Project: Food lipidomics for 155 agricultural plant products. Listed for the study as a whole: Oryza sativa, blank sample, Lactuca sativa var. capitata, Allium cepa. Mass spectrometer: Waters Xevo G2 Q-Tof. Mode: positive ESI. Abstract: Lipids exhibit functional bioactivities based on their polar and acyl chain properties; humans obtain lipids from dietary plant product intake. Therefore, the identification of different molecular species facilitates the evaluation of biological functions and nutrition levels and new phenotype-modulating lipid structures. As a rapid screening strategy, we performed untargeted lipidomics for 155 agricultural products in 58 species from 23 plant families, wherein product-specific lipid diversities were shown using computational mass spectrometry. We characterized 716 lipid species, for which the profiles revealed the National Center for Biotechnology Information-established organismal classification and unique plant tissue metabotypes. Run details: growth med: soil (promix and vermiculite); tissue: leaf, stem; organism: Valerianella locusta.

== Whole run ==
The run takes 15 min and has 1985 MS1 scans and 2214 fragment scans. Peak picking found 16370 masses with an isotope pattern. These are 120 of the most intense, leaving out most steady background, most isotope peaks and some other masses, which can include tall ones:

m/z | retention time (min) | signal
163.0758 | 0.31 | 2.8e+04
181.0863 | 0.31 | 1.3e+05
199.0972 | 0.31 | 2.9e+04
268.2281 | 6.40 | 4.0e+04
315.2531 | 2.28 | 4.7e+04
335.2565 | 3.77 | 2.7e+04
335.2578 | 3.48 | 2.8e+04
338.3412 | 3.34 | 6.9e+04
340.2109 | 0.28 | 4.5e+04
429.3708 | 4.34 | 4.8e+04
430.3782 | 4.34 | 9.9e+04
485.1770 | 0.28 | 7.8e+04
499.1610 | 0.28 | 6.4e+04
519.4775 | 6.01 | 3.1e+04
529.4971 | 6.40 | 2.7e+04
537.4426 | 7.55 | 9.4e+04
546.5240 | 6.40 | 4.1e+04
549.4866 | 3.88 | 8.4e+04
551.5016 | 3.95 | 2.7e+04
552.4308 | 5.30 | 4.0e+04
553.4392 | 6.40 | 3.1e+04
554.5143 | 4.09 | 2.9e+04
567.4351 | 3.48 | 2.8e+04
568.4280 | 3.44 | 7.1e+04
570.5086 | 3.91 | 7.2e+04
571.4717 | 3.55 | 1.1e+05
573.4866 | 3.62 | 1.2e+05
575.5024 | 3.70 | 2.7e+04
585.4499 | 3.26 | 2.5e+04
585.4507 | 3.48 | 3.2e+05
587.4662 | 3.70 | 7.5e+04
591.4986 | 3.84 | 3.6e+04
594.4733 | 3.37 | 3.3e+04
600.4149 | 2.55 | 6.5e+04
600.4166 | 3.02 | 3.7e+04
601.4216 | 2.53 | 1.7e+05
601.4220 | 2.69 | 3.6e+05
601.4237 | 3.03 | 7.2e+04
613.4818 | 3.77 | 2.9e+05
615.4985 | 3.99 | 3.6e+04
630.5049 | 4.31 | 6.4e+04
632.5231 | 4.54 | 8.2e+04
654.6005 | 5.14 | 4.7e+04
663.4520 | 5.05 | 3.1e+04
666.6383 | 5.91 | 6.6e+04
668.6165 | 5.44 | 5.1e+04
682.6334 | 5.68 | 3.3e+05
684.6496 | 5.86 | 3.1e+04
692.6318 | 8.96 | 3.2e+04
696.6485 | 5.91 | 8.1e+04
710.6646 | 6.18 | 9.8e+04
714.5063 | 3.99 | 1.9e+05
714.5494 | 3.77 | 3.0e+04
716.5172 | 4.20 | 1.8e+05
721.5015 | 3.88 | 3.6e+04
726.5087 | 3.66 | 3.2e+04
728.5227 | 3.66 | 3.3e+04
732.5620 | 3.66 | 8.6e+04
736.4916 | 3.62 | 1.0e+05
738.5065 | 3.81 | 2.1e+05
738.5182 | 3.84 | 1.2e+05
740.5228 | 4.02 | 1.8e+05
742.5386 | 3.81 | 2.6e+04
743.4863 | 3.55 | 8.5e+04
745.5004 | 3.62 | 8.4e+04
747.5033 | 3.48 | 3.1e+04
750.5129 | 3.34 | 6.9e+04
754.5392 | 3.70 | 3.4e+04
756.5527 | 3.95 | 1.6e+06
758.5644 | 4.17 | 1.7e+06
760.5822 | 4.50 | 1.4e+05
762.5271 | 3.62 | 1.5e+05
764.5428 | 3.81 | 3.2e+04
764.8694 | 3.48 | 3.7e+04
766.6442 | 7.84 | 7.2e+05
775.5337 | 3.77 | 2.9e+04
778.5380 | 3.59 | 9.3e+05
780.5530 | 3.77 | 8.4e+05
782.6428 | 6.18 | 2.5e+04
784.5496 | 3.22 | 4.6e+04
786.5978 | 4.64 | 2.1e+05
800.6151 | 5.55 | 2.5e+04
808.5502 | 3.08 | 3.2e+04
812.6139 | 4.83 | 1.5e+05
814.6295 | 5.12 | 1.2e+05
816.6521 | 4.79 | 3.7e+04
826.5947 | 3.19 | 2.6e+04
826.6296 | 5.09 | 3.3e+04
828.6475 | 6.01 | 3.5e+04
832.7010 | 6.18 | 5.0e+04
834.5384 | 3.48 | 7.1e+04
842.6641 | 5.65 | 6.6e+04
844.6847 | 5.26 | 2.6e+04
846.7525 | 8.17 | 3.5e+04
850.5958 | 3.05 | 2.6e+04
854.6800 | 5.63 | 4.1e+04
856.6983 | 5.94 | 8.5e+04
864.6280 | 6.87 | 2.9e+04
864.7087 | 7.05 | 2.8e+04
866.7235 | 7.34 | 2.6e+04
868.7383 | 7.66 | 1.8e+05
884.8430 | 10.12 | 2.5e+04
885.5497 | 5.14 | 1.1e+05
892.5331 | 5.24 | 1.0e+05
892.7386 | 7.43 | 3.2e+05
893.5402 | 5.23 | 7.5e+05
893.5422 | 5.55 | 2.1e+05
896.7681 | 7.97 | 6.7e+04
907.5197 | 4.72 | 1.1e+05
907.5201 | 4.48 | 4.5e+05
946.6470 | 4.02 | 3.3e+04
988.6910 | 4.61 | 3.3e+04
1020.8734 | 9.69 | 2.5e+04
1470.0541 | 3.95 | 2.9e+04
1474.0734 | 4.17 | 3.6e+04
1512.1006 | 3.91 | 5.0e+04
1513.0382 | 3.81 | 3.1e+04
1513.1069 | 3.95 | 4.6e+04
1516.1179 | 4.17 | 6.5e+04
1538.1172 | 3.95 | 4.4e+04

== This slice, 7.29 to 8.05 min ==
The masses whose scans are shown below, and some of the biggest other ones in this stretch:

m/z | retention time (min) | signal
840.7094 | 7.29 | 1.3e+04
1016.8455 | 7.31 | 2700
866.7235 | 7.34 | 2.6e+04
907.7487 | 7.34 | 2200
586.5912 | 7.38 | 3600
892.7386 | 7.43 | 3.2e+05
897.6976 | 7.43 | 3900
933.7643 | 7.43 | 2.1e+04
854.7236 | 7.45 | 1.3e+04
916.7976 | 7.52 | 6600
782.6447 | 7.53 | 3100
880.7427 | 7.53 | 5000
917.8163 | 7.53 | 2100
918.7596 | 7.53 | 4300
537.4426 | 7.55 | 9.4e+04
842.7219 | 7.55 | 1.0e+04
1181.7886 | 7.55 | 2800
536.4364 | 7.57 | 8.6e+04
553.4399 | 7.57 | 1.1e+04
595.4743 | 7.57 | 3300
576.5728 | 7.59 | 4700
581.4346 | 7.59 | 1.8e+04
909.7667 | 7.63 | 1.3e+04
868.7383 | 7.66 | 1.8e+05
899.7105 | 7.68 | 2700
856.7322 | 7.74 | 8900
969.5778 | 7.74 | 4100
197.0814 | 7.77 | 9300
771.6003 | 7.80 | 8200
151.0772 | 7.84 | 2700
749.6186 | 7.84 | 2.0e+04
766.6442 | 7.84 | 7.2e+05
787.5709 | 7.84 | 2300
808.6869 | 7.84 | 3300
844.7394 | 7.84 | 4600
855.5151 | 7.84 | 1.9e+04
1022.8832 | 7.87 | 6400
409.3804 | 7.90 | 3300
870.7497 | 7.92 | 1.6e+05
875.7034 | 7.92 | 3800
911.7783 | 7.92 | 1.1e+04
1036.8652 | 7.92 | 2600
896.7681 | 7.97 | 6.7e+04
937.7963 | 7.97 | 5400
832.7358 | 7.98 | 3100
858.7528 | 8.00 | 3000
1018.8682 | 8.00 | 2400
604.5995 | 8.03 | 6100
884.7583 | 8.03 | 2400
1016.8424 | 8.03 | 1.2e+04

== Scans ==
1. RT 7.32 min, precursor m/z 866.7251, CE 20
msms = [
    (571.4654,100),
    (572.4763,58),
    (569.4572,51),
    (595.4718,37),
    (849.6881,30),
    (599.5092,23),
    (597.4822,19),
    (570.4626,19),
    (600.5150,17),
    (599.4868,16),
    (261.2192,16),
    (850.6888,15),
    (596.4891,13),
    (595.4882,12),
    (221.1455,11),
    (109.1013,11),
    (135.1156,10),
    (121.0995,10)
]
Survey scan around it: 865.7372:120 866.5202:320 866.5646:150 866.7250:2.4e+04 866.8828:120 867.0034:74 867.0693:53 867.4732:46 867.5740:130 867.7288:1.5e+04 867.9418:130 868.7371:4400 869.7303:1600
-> The ion is C55H96NO6+. Estimated probability 0.92. Likely class: Glycerolipids.
Peak formulas, by exact mass: 109.1013 C8H13+; 569.4572 C37H61O4+; 572.4763 C37H64O4+•; 595.4718 C39H63O4+; 596.4891 C35H66NO6+; 599.4868 C38H65NO4+•; 600.5150 C39H68O4+•

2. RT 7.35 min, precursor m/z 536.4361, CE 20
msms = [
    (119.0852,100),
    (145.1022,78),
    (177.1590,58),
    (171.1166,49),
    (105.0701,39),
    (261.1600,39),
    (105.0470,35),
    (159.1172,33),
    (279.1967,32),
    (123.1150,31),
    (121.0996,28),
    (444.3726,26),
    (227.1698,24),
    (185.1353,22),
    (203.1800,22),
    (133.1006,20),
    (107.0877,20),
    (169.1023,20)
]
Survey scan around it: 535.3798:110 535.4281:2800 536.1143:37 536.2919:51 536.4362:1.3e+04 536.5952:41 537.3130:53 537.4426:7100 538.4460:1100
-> Tentative composition C40H55+. What was isolated is the M+1 isotope of that ion.

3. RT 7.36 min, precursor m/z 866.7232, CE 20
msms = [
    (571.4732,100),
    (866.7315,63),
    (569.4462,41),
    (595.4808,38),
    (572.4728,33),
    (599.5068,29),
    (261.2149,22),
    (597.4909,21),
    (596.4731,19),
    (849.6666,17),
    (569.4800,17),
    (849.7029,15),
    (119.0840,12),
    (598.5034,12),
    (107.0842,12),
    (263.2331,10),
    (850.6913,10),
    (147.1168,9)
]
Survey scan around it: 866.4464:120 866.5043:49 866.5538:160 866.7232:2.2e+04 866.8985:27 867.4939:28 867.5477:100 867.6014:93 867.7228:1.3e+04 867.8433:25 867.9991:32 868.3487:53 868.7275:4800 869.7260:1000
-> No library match. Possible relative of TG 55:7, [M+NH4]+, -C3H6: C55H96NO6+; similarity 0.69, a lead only. No formula scored well. Losses from the precursor: NH3 to 849.7029. Small ions: 147.1168 C11H15+.

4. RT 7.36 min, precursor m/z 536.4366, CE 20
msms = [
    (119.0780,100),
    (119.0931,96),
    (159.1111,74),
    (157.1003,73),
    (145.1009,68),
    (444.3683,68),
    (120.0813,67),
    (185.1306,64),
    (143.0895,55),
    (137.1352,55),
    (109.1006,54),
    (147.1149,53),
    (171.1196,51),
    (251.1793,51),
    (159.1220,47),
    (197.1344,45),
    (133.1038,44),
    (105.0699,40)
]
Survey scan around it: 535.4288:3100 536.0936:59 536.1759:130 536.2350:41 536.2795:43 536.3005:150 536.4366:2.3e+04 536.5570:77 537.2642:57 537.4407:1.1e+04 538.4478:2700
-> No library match. No formula scored well. Small ions: 145.1009 C11H13+, 120.0813 C8H10N+, 105.0699 C8H9+.

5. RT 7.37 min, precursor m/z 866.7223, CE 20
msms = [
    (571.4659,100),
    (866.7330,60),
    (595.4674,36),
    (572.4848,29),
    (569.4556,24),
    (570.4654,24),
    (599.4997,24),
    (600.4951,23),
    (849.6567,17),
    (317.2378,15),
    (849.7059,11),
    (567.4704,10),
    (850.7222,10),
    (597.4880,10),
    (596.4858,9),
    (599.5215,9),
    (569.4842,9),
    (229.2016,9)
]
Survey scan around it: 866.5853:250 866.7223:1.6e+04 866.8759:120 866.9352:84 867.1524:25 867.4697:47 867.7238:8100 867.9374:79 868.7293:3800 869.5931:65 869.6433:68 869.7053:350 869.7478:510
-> The ion is C55H96NO6+.

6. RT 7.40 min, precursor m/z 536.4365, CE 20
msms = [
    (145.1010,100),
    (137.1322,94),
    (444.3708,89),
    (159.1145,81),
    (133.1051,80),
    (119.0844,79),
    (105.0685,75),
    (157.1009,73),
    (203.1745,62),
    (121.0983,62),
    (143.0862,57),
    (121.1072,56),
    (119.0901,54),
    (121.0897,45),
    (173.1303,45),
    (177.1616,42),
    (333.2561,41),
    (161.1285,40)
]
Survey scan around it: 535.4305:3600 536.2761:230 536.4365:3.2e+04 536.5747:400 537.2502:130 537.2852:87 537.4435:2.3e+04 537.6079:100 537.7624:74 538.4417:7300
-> Tentative composition C40H55+. What was isolated is the M+1 isotope of that ion.

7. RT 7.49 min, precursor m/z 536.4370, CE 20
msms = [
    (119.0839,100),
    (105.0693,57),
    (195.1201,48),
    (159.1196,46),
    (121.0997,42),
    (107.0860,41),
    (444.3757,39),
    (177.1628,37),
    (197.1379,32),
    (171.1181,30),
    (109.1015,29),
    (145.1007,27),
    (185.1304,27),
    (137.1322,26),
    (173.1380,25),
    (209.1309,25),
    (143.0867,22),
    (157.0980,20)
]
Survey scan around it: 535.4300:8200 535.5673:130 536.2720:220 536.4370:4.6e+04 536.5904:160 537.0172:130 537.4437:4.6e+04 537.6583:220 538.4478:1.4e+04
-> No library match. No formula scored well. Small ions: 171.1181 C13H15+, 145.1007 C11H13+, 143.0867 C11H11+, 137.1322 C10H17+, 109.1015 C8H13+, 107.0860 C8H11+.

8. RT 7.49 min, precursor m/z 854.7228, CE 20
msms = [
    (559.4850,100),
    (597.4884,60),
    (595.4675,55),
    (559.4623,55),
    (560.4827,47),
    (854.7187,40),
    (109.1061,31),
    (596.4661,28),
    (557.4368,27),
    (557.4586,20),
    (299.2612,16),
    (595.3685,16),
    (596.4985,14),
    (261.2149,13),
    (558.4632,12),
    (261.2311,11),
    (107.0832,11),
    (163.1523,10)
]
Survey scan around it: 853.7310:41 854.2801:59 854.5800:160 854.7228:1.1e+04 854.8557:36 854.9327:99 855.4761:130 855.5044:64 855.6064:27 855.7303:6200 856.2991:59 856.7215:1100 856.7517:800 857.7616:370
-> Tentative composition C54H96NO6+. Estimated probability 0.84. Likely class: Glycerolipids.
Peak formulas, by exact mass: 299.2612 C21H33N+•; 557.4586 C36H61O4+; 558.4632 C36H62O4+•; 559.4623 C35H61NO4+•; 560.4827 C36H64O4+•; 596.4661 C38H62NO4+; 597.4884 C39H65O4+; 854.7187 C54H96NO6+ precursor

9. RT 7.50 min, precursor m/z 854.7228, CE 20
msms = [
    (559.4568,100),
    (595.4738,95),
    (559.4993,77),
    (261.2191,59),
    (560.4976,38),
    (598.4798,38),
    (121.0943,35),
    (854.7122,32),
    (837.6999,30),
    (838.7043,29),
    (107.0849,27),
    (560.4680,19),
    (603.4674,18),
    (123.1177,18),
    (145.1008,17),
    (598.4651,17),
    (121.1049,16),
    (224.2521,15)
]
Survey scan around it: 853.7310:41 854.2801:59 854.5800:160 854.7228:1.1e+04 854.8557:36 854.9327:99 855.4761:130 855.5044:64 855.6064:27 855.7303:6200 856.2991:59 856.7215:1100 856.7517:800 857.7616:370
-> Tentative composition C54H96NO6+. Estimated probability 0.88. Likely class: Glycerolipids.
Peak formulas, by exact mass: 107.0849 C8H11+; 123.1177 C9H15+; 145.1008 C11H13+; 559.4568 C35H61NO4+•; 559.4993 C36H65NO3+•; 560.4680 C35H62NO4+; 595.4738 C39H63O4+; 598.4798 C38H64NO4+; 837.6999 C54H93O6+ (NH3 lost); 838.7043 C54H94O6+•

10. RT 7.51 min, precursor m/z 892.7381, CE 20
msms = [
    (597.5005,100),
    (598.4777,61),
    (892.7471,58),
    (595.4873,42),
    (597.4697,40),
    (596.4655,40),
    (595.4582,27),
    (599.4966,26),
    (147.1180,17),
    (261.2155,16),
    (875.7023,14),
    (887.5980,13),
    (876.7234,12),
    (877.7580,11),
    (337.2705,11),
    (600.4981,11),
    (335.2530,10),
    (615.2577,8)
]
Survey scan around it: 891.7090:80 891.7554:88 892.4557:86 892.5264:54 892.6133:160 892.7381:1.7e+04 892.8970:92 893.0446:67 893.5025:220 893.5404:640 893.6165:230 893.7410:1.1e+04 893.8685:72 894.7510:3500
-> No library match. No formula scored well. Small ions: 147.1180 C11H15+.

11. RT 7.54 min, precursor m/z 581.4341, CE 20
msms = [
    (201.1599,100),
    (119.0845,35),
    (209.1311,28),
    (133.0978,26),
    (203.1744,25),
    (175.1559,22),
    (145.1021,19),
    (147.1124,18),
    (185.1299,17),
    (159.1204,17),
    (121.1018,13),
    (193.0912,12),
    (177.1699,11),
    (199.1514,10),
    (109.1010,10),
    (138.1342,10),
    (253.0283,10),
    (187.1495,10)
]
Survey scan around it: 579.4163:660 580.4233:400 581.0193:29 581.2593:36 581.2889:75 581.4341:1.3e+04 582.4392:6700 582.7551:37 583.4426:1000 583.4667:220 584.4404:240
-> Tentative composition C41H57O2+. Much of the strong signal is not assigned to this ion.

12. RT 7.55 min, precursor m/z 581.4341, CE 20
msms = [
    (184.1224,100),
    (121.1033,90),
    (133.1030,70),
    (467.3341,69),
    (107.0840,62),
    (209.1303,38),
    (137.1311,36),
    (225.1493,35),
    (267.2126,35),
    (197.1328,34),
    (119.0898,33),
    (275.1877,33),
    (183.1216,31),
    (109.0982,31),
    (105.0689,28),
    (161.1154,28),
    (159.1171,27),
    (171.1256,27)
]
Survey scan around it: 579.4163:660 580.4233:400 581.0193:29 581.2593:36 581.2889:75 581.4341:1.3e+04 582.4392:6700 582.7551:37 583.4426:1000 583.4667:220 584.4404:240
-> Tentative composition C41H57O2+. A better scan would help confirm this. Much of the strong signal is not assigned to this ion.

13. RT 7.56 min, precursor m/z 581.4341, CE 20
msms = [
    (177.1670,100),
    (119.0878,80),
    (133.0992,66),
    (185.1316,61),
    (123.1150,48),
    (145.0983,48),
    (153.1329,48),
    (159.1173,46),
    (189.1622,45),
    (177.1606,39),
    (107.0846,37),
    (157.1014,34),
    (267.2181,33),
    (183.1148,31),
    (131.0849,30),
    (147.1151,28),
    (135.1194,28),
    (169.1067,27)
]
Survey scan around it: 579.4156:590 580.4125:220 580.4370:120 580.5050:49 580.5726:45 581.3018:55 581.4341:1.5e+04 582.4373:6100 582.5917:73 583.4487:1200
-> Tentative composition C41H57O2+. Much of the strong signal is not assigned to this ion.

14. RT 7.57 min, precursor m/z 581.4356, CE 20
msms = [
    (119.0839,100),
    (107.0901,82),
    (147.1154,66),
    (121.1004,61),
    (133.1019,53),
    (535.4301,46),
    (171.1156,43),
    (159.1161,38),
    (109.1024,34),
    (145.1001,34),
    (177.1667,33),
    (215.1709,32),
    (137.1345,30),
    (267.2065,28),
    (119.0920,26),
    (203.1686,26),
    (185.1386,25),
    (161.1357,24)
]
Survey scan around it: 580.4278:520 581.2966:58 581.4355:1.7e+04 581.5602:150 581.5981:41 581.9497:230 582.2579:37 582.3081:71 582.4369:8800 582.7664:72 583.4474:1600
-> Tentative composition C41H57O2+. A better scan would help confirm this. Much of the strong signal is not assigned to this ion.

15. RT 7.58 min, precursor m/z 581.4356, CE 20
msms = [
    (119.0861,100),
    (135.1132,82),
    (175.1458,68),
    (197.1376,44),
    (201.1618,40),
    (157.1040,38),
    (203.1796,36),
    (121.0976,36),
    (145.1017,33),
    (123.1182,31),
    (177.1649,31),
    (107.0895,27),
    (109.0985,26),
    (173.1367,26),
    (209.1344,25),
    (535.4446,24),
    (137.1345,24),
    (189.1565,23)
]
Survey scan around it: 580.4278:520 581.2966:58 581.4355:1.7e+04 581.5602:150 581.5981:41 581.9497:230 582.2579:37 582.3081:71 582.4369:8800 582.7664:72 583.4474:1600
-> Tentative composition C41H57O2+. A better scan would help confirm this. Much of the strong signal is not assigned to this ion.

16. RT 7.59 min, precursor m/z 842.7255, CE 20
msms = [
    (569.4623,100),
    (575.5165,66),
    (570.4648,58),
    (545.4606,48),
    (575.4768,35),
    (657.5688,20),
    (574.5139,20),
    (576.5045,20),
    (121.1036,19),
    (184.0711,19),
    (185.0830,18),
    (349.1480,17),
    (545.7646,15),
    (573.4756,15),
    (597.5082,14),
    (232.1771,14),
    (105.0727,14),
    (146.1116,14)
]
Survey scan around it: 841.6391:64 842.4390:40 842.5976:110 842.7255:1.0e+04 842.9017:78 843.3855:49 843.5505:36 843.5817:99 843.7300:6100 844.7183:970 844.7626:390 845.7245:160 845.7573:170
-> Tentative composition C53H96NO6+. Estimated probability 0.75.
Peak formulas, by exact mass: 185.0830 C12H11NO+•; 545.4606 C35H61O4+; 570.4648 C37H62O4+•; 573.4756 C36H63NO4+•; 597.5082 C36H69O6+; 657.5688 C42H75NO4+•

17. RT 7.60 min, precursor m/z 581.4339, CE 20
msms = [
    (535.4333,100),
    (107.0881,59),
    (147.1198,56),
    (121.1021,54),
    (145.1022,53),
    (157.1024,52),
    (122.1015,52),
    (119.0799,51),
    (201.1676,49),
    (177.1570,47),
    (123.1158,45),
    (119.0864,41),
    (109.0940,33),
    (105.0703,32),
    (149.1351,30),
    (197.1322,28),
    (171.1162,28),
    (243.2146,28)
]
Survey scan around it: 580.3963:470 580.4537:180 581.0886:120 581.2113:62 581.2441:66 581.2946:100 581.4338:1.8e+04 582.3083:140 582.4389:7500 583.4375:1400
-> Tentative composition C41H57O2+. A better scan would help confirm this. Much of the strong signal is not assigned to this ion.

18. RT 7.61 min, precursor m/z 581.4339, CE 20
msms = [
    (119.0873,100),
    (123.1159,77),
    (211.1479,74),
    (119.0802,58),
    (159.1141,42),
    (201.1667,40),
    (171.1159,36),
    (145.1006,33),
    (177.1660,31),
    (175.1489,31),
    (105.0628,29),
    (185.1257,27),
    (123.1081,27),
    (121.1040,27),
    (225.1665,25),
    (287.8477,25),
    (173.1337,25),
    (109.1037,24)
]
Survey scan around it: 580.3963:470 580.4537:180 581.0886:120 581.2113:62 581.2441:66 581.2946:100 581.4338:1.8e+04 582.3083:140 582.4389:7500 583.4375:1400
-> Tentative composition C41H57O2+. Much of the strong signal is not assigned to this ion.

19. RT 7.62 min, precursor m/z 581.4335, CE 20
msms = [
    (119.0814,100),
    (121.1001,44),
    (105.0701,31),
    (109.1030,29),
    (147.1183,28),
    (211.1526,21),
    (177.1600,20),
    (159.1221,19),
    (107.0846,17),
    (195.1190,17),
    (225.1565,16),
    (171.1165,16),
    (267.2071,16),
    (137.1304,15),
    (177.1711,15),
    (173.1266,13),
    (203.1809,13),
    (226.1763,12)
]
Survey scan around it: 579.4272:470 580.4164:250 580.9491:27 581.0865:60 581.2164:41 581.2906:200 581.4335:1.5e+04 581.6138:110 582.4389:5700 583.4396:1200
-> Tentative composition C41H57O2+. A better scan would help confirm this. Much of the strong signal is not assigned to this ion.

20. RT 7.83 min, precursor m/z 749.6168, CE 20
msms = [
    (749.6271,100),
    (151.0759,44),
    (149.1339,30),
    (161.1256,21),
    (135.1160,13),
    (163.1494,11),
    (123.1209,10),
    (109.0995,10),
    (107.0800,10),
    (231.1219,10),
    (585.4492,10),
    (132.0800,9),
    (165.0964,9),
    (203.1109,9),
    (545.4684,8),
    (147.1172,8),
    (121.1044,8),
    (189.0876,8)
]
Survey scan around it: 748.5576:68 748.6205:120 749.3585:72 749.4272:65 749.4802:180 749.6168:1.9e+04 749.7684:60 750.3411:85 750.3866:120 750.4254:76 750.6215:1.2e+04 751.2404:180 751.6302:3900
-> Tentative composition C53H81O2+. Another ion of the same compound would help confirm this.

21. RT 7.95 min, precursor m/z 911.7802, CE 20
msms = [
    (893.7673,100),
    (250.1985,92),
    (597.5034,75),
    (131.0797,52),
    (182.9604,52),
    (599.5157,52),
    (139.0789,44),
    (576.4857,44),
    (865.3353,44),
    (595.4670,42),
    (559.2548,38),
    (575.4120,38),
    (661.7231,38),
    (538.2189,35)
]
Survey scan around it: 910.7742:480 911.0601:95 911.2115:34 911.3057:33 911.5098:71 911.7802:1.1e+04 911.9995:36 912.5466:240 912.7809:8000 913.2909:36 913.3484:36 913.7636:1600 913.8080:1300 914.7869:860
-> The ion is C57H103N2O6+. Another ion of the same compound would help confirm this.

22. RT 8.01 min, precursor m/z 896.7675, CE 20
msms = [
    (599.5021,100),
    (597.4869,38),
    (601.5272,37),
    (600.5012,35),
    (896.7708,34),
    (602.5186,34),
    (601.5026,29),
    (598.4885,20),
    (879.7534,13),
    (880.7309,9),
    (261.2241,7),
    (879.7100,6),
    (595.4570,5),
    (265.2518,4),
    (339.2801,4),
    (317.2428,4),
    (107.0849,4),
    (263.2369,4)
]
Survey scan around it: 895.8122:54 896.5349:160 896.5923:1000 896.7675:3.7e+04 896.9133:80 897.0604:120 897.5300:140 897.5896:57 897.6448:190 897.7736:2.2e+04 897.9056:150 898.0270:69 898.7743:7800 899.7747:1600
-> The ion is C57H102NO6+. Estimated probability 1.00. Likely class: Glycerolipids.
Peak formulas, by exact mass: 265.2518 C18H33O+; 597.4869 C39H65O4+; 599.5021 C39H67O4+; 600.5012 C38H66NO4+; 601.5026 C38H67NO4+•; 602.5186 C38H68NO4+; 896.7708 C57H102NO6+ precursor

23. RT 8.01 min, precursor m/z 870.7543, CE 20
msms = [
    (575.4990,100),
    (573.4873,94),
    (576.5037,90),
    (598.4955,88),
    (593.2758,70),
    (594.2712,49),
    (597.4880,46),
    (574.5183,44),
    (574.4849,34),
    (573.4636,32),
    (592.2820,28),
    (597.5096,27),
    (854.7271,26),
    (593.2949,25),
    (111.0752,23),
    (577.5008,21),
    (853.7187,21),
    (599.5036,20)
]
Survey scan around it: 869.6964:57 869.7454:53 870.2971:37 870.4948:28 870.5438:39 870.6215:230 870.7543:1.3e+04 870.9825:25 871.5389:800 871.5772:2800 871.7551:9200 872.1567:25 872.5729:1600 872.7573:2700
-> The ion is C55H100NO6+. Estimated probability 0.99. Likely class: Glycerolipids.
Peak formulas, by exact mass: 573.4873 C37H65O4+; 574.4849 C36H64NO4+; 574.5183 C37H68NO3+; 575.4990 C37H67O4+; 597.4880 C39H65O4+; 597.5096 C36H69O6+; 598.4955 C39H66O4+•; 599.5036 C39H67O4+; 854.7271 C54H96NO6+ (CH4 lost)

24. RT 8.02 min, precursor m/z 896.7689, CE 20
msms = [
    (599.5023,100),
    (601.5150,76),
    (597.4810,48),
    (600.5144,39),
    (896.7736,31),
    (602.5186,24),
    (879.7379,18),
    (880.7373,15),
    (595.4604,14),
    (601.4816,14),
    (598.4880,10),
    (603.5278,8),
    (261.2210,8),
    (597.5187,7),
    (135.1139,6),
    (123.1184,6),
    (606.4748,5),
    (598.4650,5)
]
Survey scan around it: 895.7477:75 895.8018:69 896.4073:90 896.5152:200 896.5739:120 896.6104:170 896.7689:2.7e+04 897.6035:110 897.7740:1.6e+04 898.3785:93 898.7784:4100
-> The ion is C57H102NO6+. Estimated probability 1.00. Likely class: Glycerolipids.
Peak formulas, by exact mass: 261.2210 C18H29O+; 595.4604 C38H61NO4+•; 599.5023 C39H67O4+; 600.5144 C39H68O4+•; 601.4816 C38H65O5+; 601.5150 C39H69O4+; 606.4748 C36H64NO6+; 879.7379 C57H99O6+ (NH3 lost); 880.7373 C56H98NO6+ (CH4 lost); 896.7736 C57H102NO6+ precursor

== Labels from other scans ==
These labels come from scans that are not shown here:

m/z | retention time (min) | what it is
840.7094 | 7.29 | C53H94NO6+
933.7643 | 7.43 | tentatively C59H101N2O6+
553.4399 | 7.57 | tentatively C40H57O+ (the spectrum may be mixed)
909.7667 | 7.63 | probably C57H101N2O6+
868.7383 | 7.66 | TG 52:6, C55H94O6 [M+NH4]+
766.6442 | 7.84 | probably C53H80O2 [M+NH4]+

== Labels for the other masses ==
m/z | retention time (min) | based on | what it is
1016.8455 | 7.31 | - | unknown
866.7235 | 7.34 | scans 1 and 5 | C55H96NO6+
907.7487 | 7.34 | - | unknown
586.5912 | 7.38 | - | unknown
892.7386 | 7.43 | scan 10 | unknown
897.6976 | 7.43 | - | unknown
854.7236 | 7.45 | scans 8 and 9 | tentatively C54H96NO6+
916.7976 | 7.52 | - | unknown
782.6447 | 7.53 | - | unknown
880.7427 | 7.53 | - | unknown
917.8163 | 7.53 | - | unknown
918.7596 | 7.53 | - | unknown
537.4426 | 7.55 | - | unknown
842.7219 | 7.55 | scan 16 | tentatively C53H96NO6+
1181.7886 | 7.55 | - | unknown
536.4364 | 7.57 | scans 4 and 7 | unknown
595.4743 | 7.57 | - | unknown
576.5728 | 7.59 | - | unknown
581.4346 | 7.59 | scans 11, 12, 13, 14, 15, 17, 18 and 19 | tentatively C41H57O2+ (the spectrum may be mixed)
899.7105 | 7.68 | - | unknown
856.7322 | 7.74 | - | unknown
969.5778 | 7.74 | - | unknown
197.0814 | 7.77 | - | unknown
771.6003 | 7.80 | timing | probably [M+Na]+ of the molecule that gives 766.6442 (C53H80O2)
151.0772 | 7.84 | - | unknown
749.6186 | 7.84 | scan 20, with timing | probably [M+H]+ of the molecule that gives 766.6442 (C53H80O2)
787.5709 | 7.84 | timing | probably [M+K]+ of the molecule that gives 766.6442 (C53H80O2)
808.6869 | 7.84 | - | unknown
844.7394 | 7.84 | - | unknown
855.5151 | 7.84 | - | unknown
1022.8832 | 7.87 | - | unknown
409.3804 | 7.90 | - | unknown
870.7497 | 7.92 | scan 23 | C55H100NO6+
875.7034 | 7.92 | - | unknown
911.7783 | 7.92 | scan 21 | probably C57H103N2O6+
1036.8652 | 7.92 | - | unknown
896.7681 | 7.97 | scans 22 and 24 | C57H102NO6+
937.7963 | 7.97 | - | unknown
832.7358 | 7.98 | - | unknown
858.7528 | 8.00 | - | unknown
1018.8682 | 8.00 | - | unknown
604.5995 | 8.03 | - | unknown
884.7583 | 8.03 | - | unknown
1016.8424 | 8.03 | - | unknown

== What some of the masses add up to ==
- At 7.84 min, 4 masses probably come from one molecule, C53H80O2: 766.6442 [M+NH4]+, 749.6186 [M+H]+, 771.6003 [M+Na]+ and 787.5709 [M+K]+.